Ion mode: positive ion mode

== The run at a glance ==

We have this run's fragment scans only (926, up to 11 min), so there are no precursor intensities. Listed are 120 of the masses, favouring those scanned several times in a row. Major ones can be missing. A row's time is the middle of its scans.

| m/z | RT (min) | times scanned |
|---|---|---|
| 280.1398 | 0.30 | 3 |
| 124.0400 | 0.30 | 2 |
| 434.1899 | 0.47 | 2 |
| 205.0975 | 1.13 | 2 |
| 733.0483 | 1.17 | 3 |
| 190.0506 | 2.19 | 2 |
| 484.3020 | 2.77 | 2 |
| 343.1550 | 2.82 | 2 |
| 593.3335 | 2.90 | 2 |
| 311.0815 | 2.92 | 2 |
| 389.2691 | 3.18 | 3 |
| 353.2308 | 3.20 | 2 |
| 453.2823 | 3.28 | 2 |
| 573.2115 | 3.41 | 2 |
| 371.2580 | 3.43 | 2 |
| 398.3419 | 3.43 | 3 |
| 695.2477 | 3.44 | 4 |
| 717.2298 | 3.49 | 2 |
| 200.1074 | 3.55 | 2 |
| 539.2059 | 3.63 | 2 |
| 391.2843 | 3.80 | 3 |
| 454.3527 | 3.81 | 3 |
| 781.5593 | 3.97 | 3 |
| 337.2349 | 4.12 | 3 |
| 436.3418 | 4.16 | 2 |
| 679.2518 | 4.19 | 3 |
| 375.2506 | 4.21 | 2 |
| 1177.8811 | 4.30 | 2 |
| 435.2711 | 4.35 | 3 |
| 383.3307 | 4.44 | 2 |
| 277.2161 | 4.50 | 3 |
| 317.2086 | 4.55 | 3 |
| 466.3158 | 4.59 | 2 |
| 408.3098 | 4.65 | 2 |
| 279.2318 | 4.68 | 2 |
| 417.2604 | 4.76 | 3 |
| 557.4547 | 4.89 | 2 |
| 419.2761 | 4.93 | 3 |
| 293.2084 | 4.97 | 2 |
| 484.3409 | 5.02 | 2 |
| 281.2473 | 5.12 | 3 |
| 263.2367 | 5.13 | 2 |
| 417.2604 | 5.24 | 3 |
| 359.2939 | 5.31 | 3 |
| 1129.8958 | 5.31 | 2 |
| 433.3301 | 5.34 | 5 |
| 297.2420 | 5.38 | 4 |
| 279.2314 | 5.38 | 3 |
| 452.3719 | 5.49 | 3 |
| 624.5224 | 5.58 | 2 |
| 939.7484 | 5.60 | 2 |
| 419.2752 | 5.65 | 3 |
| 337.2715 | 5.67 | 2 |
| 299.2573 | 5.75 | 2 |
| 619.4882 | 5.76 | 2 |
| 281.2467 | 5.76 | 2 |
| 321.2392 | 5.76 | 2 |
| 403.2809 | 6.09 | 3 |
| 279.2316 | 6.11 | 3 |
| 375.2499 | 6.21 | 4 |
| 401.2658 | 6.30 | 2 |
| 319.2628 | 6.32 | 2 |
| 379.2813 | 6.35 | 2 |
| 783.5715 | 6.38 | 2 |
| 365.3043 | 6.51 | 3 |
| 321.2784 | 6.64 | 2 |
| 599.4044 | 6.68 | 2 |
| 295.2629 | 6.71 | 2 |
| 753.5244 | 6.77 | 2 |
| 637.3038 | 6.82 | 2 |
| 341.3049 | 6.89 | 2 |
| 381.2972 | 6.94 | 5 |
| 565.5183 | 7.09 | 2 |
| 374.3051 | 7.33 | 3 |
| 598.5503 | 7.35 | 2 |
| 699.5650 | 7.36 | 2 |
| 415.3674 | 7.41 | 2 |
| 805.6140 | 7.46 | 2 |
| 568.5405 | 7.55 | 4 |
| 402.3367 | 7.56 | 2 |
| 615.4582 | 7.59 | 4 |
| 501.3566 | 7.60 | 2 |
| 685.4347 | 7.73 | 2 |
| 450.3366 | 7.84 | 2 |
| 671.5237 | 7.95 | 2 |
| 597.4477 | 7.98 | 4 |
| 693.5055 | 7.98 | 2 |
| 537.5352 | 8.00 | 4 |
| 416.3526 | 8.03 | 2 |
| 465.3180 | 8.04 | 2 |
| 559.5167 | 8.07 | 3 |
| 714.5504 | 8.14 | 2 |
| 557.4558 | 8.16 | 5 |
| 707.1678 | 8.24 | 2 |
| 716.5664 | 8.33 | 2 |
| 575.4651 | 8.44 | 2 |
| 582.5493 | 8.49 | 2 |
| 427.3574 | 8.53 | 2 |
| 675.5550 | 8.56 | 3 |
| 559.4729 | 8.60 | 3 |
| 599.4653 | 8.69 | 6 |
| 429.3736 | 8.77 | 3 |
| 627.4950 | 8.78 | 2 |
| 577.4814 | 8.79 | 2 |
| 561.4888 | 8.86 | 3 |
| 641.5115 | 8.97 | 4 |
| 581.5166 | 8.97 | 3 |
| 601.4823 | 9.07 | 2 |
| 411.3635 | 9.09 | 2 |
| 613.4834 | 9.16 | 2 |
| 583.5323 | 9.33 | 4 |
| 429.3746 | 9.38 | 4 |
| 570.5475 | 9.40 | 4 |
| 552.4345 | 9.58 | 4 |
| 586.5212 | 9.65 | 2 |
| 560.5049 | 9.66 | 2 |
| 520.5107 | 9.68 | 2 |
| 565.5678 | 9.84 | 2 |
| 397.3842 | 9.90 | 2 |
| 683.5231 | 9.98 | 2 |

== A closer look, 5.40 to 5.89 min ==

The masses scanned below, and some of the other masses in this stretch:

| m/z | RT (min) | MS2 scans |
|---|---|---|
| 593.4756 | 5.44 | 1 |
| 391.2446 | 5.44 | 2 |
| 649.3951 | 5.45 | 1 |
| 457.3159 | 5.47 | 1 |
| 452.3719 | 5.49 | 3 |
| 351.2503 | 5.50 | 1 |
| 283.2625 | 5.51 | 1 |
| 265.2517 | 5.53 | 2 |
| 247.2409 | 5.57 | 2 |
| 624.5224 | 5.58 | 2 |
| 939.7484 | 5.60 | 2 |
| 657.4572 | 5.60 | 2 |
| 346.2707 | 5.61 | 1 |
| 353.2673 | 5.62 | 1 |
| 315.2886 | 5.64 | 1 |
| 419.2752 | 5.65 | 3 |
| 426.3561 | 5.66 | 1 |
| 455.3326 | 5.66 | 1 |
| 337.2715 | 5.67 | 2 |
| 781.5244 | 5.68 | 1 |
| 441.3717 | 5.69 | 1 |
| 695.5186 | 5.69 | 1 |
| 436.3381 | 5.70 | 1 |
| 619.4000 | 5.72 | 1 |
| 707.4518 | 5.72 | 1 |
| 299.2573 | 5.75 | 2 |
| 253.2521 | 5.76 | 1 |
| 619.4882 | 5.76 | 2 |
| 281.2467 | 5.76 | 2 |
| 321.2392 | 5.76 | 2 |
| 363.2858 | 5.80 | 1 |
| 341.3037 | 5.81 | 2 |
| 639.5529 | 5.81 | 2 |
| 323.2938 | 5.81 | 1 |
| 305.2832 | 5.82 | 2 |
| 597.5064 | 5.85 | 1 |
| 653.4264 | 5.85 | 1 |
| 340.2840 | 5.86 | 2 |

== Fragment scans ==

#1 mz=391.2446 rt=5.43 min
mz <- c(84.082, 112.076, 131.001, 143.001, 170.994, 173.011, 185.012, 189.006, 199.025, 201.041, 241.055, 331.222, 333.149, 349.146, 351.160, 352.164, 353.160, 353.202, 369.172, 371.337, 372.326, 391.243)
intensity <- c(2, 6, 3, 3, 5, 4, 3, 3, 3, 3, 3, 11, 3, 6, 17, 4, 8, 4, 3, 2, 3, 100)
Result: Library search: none. No formula scored well. By mass alone: 84.082 C5H10N+.

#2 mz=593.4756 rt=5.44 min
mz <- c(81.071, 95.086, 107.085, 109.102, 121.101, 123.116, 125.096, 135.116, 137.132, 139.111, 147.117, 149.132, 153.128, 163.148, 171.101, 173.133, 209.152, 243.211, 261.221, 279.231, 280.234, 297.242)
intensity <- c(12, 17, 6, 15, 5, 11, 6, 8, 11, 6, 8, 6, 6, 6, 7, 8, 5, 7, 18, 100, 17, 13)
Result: The ion is C36H65O6+. Likely class: Fatty Acyls.
Peak assignments: 81.071 C6H9+ | 95.086 C7H11+ | 107.085 C8H11+ | 109.102 C8H13+ | 123.116 C9H15+ | 125.096 C8H13O+ | 137.132 C10H17+ | 139.111 C9H15O+ | 147.117 C11H15+ | 149.132 C11H17+ | 153.128 C10H17O+ | 163.148 C12H19+ | 171.101 C9H15O3+ | 173.133 C13H17+ | 243.211 C18H27+ | 261.221 C18H29O+ | 279.231 C18H31O2+ | 297.242 C18H33O3+

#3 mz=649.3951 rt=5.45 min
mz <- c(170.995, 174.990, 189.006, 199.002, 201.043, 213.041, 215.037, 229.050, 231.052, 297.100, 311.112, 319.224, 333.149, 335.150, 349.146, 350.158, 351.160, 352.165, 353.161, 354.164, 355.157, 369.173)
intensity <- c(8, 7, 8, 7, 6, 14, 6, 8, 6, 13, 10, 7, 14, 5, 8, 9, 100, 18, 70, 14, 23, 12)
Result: Tentative composition C36H57O10+.
Peak assignments: 213.041 C9H9O6+ | 229.050 C13H9O4+ | 231.052 C9H11O7+ | 297.100 C14H17O7+ | 311.112 C15H19O7+ | 333.149 C22H21O3+ | 335.150 C18H23O6+ | 349.146 C22H21O4+ | 351.160 C22H23O4+ | 353.161 C18H25O7+ | 355.157 C21H23O5+

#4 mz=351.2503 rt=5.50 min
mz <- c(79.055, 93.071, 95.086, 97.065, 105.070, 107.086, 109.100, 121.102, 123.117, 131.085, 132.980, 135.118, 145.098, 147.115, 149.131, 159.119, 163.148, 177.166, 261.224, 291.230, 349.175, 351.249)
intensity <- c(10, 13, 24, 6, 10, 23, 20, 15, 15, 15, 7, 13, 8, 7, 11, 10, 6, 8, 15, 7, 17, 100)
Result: Tentative composition C19H36NaO4+. Another ion of the same compound would help confirm this.
Peak assignments: 79.055 C6H7+ | 93.071 C7H9+ | 95.086 C7H11+ | 97.065 C6H9O+ | 105.070 C8H9+ | 107.086 C8H11+ | 123.117 C9H15+ | 131.085 C10H11+ | 163.148 C12H19+ | 261.224 C18H29O+ | 291.230 C17H32NaO2+ | 351.249 precursor

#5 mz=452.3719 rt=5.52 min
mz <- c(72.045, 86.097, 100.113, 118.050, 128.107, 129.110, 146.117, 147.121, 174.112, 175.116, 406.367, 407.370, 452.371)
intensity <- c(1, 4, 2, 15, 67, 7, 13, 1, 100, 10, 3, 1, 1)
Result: Formula only (level 4): ion C27H50NO4+; adduct uncertain.
Peak assignments: 118.050 C4H8NO3+ | 128.107 C7H14NO+ | 146.117 C7H16NO2+ | 174.112 C8H16NO3+ | 452.371 precursor

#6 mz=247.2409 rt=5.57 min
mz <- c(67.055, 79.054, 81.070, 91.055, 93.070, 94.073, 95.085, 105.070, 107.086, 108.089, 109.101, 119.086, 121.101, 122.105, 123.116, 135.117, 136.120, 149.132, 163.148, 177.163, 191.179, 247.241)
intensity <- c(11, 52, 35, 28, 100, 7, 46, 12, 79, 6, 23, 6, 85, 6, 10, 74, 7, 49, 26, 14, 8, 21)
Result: The ion is C18H31+.
Peak assignments: 67.055 C5H7+ | 79.054 C6H7+ | 81.070 C6H9+ | 91.055 C7H7+ | 93.070 C7H9+ | 95.085 C7H11+ | 105.070 C8H9+ | 107.086 C8H11+ | 109.101 C8H13+ | 119.086 C9H11+ | 123.116 C9H15+ | 149.132 C11H17+ | 163.148 C12H19+ | 191.179 C14H23+ | 247.241 precursor

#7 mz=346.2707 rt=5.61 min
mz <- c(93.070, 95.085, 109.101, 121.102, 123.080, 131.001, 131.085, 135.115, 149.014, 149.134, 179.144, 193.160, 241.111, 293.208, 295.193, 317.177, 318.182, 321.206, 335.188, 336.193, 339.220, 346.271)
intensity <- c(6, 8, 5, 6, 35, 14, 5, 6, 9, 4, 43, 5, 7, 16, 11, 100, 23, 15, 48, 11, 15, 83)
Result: The ion is C20H37NNaO2+. Another ion of the same compound would help confirm this. Much of the strong signal is not assigned to this ion.

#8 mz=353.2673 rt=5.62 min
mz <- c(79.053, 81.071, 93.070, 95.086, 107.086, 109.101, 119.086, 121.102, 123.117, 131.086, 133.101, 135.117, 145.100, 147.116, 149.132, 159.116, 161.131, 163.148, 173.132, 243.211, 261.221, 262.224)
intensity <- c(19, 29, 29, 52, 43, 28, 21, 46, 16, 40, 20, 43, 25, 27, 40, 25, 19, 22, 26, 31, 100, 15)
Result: Tentatively the lipid MG 18:3 (C21H36O4, [M+H]+).
Peak assignments: 79.053 C6H7+ | 81.071 C6H9+ | 93.070 C7H9+ | 95.086 C7H11+ | 107.086 C8H11+ | 109.101 C8H13+ | 119.086 C9H11+ | 123.117 C9H15+ | 131.086 C10H11+ | 133.101 C10H13+ | 147.116 C11H15+ | 149.132 C11H17+ | 163.148 C12H19+ | 173.132 C13H17+ | 243.211 C18H27+ | 261.221 C18H29O+

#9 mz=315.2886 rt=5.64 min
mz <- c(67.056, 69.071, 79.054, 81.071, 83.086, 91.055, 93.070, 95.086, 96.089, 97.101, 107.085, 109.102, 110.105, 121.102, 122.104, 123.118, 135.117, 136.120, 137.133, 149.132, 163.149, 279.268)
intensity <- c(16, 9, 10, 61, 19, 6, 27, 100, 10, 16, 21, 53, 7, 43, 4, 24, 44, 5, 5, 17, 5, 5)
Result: Ion C19H39O3+, likely [M+H]+ of C19H38O3; structure open.
Peak assignments: 69.071 C5H9+ | 79.054 C6H7+ | 81.071 C6H9+ | 83.086 C6H11+ | 91.055 C7H7+ | 93.070 C7H9+ | 95.086 C7H11+ | 97.101 C7H13+ | 107.085 C8H11+ | 109.102 C8H13+ | 123.118 C9H15+ | 137.133 C10H17+ | 149.132 C11H17+ | 163.149 C12H19+ | 279.268 C19H35O+

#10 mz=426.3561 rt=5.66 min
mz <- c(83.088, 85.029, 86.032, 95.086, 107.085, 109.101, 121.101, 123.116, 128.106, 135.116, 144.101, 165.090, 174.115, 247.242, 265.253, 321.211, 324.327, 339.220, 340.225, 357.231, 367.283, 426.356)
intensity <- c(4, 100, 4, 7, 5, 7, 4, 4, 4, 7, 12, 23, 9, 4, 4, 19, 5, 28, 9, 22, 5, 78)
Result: CAR 18:1, C25H47NO4, [M+H]+; acylcarnitine by its class-specific fragments. The chain is known only by its carbons and double bonds.
Peak assignments: 85.029 C4H5O2+ | 95.086 C7H11+ | 107.085 C8H11+ | 109.101 C8H13+ | 123.116 C9H15+ | 265.253 C18H33O+ | 324.327 C21H42NO+ | 367.283 C22H39O4+ | 426.356 precursor

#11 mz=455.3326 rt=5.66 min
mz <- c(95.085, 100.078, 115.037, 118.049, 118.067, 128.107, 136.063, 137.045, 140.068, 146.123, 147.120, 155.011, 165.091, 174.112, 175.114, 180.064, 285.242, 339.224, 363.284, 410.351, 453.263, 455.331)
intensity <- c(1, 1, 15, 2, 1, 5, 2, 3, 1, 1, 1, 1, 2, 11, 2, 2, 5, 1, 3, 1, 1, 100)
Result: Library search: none. No formula scored well. By mass alone: 118.067 C8H8N+, 118.049 C4H8NO3+.

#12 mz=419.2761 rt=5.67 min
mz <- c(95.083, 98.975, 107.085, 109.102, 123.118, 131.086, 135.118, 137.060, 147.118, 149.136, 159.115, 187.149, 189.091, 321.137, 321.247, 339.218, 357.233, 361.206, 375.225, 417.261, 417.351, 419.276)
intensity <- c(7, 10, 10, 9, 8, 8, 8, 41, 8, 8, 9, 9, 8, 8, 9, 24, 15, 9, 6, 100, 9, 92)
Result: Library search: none. No formula scored well. By mass alone: 147.118 C11H15+, 131.086 C10H11+, 123.118 C9H15+, 109.102 C8H13+.

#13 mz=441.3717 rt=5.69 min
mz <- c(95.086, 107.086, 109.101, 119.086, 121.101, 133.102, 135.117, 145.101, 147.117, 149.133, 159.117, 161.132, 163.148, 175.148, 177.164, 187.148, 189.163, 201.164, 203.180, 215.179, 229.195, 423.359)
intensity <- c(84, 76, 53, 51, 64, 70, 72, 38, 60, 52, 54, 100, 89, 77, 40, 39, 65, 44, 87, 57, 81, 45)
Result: Soyaspongenol C, C30H48O2, [M+H]+, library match (level 2). SMILES CC1(C)C=CC2(C)CCC3(C)C(=CCC4C5(C)CCC(O)C(C)(CO)C5CCC43C)C2C1 Stereochemistry is not determined.
Peak assignments: 95.086 C7H11+ | 107.086 C8H11+ | 109.101 C8H13+ | 119.086 C9H11+ | 133.102 C10H13+ | 145.101 C11H13+ | 147.117 C11H15+ | 149.133 C11H17+ | 159.117 C12H15+ | 161.132 C12H17+ | 163.148 C12H19+ | 175.148 C13H19+ | 177.164 C13H21+ | 187.148 C14H19+ | 189.163 C14H21+ | 201.164 C15H21+ | 203.180 C15H23+ | 215.179 C16H23+ | 229.195 C17H25+

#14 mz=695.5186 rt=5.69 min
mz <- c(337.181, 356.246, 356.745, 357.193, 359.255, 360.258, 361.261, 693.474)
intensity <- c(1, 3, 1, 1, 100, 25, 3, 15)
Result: Tentative composition C42H72NaO6+.
Peak assignments: 359.255 C21H36NaO3+

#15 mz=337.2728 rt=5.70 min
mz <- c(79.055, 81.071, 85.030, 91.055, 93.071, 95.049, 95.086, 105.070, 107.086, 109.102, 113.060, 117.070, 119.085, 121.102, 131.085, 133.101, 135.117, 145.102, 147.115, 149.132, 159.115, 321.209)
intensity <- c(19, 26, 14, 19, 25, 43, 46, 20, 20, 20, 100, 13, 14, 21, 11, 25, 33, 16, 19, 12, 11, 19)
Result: Elutes with scan 9, and together they fit one molecule, C19H38O3, as [M+H]+ there and [M+Na]+ here. Going by this scan only: Tentative composition C21H37O3+.
Peak assignments: 79.055 C6H7+ | 81.071 C6H9+ | 91.055 C7H7+ | 93.071 C7H9+ | 95.049 C6H7O+ | 95.086 C7H11+ | 105.070 C8H9+ | 107.086 C8H11+ | 109.102 C8H13+ | 113.060 C6H9O2+ | 117.070 C9H9+ | 119.085 C9H11+ | 131.085 C10H11+ | 133.101 C10H13+ | 145.102 C11H13+ | 149.132 C11H17+

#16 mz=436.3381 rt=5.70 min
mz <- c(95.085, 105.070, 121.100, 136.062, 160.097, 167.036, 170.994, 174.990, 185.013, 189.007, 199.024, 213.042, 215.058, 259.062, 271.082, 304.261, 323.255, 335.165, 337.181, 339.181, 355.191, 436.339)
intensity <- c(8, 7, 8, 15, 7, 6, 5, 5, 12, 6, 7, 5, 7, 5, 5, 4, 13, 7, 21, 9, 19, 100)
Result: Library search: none. No formula scored well.

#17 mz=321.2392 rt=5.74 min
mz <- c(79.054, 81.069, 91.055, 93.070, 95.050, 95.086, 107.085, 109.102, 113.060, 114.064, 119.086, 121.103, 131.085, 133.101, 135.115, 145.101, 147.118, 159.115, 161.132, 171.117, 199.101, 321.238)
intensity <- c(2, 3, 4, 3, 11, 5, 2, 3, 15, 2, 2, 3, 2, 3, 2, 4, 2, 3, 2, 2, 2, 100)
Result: Tentatively 10-Oxooctadecanoic acid, CCCCCCCCC(=O)CCCCCCCCC(=O)O (C18H34O3, [M+Na]+). Another ion of the same compound would help confirm this.
Peak assignments: 79.054 C6H7+ | 81.069 C6H9+ | 91.055 C7H7+ | 93.070 C7H9+ | 95.050 C6H7O+ | 95.086 C7H11+ | 107.085 C8H11+ | 109.102 C8H13+ | 113.060 C6H9O2+ | 119.086 C9H11+ | 133.101 C10H13+ | 145.101 C11H13+ | 147.118 C11H15+ | 321.238 precursor

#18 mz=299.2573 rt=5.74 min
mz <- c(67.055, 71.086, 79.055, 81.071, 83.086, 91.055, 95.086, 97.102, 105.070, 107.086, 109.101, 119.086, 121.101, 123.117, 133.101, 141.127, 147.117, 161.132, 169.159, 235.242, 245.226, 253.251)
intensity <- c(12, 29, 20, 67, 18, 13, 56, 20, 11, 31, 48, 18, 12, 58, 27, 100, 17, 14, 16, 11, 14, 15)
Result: Comes out with scan 17, and the two masses fit one molecule, C18H34O3, as [M+Na]+ there and [M+H]+ here. So this ion is probably C18H35O3+.
Peak assignments: 67.055 C5H7+ | 71.086 C5H11+ | 79.055 C6H7+ | 81.071 C6H9+ | 83.086 C6H11+ | 91.055 C7H7+ | 95.086 C7H11+ | 97.102 C7H13+ | 105.070 C8H9+ | 107.086 C8H11+ | 109.101 C8H13+ | 119.086 C9H11+ | 123.117 C9H15+ | 133.101 C10H13+ | 141.127 C9H17O+ | 147.117 C11H15+ | 161.132 C12H17+ | 169.159 C11H21O+ | 235.242 C17H31+ | 245.226 C18H29+

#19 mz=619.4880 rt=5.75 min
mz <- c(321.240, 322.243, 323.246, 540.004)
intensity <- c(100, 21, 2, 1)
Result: Appears at about the same time as scan 17, and together they fit one molecule, C18H34O3, as [M+Na]+ there and [2M+Na]+ here. That would make the ion C36H68NaO6+.
Peak assignments: 321.240 C18H34NaO3+

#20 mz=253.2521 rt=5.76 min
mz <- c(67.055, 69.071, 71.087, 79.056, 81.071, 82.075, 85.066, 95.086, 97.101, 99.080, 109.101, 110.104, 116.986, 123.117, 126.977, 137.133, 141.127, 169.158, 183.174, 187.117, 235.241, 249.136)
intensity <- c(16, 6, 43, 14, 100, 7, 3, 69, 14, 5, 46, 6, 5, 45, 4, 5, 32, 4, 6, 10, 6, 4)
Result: The ion is C17H33O+.
Peak assignments: 67.055 C5H7+ | 69.071 C5H9+ | 71.087 C5H11+ | 79.056 C6H7+ | 81.071 C6H9+ | 95.086 C7H11+ | 97.101 C7H13+ | 99.080 C6H11O+ | 109.101 C8H13+ | 123.117 C9H15+ | 137.133 C10H17+ | 141.127 C9H17O+ | 169.158 C11H21O+ | 183.174 C12H23O+ | 235.241 C17H31+

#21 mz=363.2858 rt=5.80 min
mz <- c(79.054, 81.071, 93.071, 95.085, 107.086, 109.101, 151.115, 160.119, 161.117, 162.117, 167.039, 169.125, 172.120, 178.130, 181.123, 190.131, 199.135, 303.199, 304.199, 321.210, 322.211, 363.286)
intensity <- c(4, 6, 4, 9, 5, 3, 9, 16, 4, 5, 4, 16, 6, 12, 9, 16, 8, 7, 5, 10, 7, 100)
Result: The ion is C21H40NaO3+. Another ion of the same compound would help confirm this.

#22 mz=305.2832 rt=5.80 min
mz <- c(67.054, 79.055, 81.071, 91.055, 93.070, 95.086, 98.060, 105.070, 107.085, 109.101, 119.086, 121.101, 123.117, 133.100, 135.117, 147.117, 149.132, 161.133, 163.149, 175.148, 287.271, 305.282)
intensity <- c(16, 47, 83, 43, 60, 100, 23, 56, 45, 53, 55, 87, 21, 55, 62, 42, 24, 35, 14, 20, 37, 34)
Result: The ion is C21H37O+.
Peak assignments: 67.054 C5H7+ | 79.055 C6H7+ | 81.071 C6H9+ | 91.055 C7H7+ | 93.070 C7H9+ | 95.086 C7H11+ | 105.070 C8H9+ | 107.085 C8H11+ | 109.101 C8H13+ | 119.086 C9H11+ | 123.117 C9H15+ | 133.100 C10H13+ | 147.117 C11H15+ | 149.132 C11H17+ | 161.133 C12H17+ | 163.149 C12H19+ | 175.148 C13H19+ | 305.282 precursor

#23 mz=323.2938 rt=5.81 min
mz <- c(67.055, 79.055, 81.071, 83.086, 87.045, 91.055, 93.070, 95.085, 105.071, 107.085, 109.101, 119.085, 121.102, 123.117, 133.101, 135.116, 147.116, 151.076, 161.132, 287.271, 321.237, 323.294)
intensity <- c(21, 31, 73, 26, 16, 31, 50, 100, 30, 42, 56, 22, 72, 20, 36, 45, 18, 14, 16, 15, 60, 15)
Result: The ion is C21H39O2+.
Peak assignments: 67.055 C5H7+ | 79.055 C6H7+ | 81.071 C6H9+ | 83.086 C6H11+ | 87.045 C4H7O2+ | 91.055 C7H7+ | 93.070 C7H9+ | 95.085 C7H11+ | 105.071 C8H9+ | 107.085 C8H11+ | 109.101 C8H13+ | 119.085 C9H11+ | 123.117 C9H15+ | 133.101 C10H13+ | 147.116 C11H15+ | 161.132 C12H17+ | 323.294 precursor

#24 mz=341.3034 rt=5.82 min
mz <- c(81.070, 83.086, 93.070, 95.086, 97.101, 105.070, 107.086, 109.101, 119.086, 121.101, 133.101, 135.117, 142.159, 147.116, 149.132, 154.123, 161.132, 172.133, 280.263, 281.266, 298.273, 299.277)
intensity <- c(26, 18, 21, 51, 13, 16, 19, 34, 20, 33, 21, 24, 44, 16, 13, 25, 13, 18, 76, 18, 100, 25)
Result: Ion C21H41O3+, likely [M+H]+ of C21H40O3; structure open.
Peak assignments: 81.070 C6H9+ | 83.086 C6H11+ | 93.070 C7H9+ | 95.086 C7H11+ | 97.101 C7H13+ | 105.070 C8H9+ | 107.086 C8H11+ | 109.101 C8H13+ | 119.086 C9H11+ | 133.101 C10H13+ | 147.116 C11H15+ | 149.132 C11H17+ | 161.132 C12H17+

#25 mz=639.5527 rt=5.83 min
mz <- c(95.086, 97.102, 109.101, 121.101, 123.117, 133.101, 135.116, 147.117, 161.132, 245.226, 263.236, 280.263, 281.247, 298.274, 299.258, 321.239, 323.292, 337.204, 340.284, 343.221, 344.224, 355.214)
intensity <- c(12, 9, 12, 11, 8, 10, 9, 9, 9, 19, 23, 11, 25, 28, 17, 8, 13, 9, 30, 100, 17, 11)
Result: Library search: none. No formula scored well. By mass alone: 147.117 C11H15+, 123.117 C9H15+, 109.101 C8H13+, 97.102 C7H13+, 95.086 C7H11+.

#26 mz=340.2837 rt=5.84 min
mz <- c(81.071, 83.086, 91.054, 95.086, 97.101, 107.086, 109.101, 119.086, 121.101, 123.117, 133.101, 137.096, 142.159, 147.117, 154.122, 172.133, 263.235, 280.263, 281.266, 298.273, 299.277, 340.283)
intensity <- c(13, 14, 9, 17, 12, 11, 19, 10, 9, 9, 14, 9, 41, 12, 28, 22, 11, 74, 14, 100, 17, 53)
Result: The ion is C20H38NO3+.
Peak assignments: 81.071 C6H9+ | 83.086 C6H11+ | 91.054 C7H7+ | 95.086 C7H11+ | 97.101 C7H13+ | 107.086 C8H11+ | 109.101 C8H13+ | 119.086 C9H11+ | 123.117 C9H15+ | 133.101 C10H13+ | 137.096 C9H13O+ | 142.159 C9H20N+ | 147.117 C11H15+ | 154.122 C9H16NO+ | 172.133 C9H18NO2+ | 280.263 C18H34NO+ | 298.273 C18H36NO2+ | 340.283 precursor

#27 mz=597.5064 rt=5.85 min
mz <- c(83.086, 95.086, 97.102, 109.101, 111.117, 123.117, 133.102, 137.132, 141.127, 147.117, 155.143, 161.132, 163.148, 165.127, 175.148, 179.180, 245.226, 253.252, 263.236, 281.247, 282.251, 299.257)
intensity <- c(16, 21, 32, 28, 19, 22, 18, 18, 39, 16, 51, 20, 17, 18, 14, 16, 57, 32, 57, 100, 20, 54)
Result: Elutes with scan 17, and the two masses fit one molecule, C18H34O3, as [M+Na]+ there and [2M+H]+ here. That would make the ion C36H69O6+.
Peak assignments: 83.086 C6H11+ | 95.086 C7H11+ | 97.102 C7H13+ | 109.101 C8H13+ | 111.117 C8H15+ | 123.117 C9H15+ | 133.102 C10H13+ | 137.132 C10H17+ | 141.127 C9H17O+ | 147.117 C11H15+ | 155.143 C10H19O+ | 161.132 C12H17+ | 163.148 C12H19+ | 165.127 C11H17O+ | 175.148 C13H19+ | 179.180 C13H23+ | 245.226 C18H29+ | 253.252 C17H33O+ | 263.236 C18H31O+ | 281.247 C18H33O2+ | 299.257 C18H35O3+

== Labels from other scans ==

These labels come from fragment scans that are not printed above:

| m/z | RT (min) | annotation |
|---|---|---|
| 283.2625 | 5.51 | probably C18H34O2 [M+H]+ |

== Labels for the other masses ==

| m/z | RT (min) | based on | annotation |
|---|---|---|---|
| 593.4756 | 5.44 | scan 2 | C36H65O6+ |
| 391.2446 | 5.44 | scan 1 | no label |
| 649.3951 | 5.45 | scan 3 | tentatively C36H57O10+ |
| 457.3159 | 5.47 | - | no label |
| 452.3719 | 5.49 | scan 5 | C27H50NO4+ |
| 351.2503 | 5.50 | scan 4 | tentatively C19H36NaO4+ |
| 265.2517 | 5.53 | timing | probably [M+H-H2O]+ of the molecule that gives 283.2625 (C18H34O2) |
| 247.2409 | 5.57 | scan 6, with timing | probably [M+H-2H2O]+ of the molecule that gives 283.2625 (C18H34O2) |
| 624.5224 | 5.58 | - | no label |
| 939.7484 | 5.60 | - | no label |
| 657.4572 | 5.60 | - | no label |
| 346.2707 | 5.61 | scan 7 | probably C20H37NNaO2+ (the spectrum may be mixed) |
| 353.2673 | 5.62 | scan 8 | tentatively MG 18:3, C21H36O4 [M+H]+ |
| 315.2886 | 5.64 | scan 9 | probably C19H38O3 [M+H]+ |
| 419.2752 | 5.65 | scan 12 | no label |
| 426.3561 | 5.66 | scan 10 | CAR 18:1, C25H47NO4 [M+H]+ |
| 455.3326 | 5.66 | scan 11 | no label |
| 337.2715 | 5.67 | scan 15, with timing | tentatively C21H37O3+, though it may just be [M+Na]+ of the molecule that gives 315.2886 (C19H38O3) |
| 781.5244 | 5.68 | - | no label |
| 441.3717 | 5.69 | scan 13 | putatively Soyaspongenol C, C30H48O2 [M+H]+ |
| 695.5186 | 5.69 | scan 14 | tentatively C42H72NaO6+ |
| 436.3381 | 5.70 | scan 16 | no label |
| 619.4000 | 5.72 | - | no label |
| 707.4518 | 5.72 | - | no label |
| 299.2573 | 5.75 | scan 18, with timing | probably [M+H]+ of the molecule that gives 321.2392 (tentatively 10-Oxooctadecanoic acid) |
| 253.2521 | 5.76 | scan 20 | C17H33O+ |
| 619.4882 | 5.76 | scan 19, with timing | probably [2M+Na]+ of the molecule that gives 321.2392 (tentatively 10-Oxooctadecanoic acid) |
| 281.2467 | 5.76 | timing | probably [M+H-H2O]+ of the molecule that gives 321.2392 (tentatively 10-Oxooctadecanoic acid) |
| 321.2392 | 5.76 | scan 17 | tentatively 10-Oxooctadecanoic acid, C18H34O3 [M+Na]+ |
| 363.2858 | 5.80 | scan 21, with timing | probably [M+Na]+ of the molecule that gives 341.3037 (C21H40O3) |
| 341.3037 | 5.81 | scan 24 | probably C21H40O3 [M+H]+ |
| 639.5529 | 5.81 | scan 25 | no label |
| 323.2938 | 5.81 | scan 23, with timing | probably [M+H-H2O]+ of the molecule that gives 341.3037 (C21H40O3) |
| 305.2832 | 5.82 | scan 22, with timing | probably [M+H-2H2O]+ of the molecule that gives 341.3037 (C21H40O3) |
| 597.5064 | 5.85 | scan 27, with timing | probably [2M+H]+ of the molecule that gives 321.2392 (tentatively 10-Oxooctadecanoic acid) |
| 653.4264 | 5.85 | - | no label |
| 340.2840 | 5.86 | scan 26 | C20H38NO3+ |

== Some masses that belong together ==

- At 5.51 min, 3 masses probably come from one molecule, C18H34O2: 283.2625 [M+H]+, 265.2517 [M+H-H2O]+ and 247.2409 [M+H-2H2O]+.
- At 5.76 min, 5 masses probably come from one molecule, tentatively 10-Oxooctadecanoic acid (C18H34O3): 321.2392 [M+Na]+, 299.2573 [M+H]+, 281.2467 [M+H-H2O]+, 597.5064 [2M+H]+ and 619.4882 [2M+Na]+.
- At 5.81 min, 4 masses probably come from one molecule, C21H40O3: 341.3037 [M+H]+, 363.2858 [M+Na]+, 323.2938 [M+H-H2O]+ and 305.2832 [M+H-2H2O]+.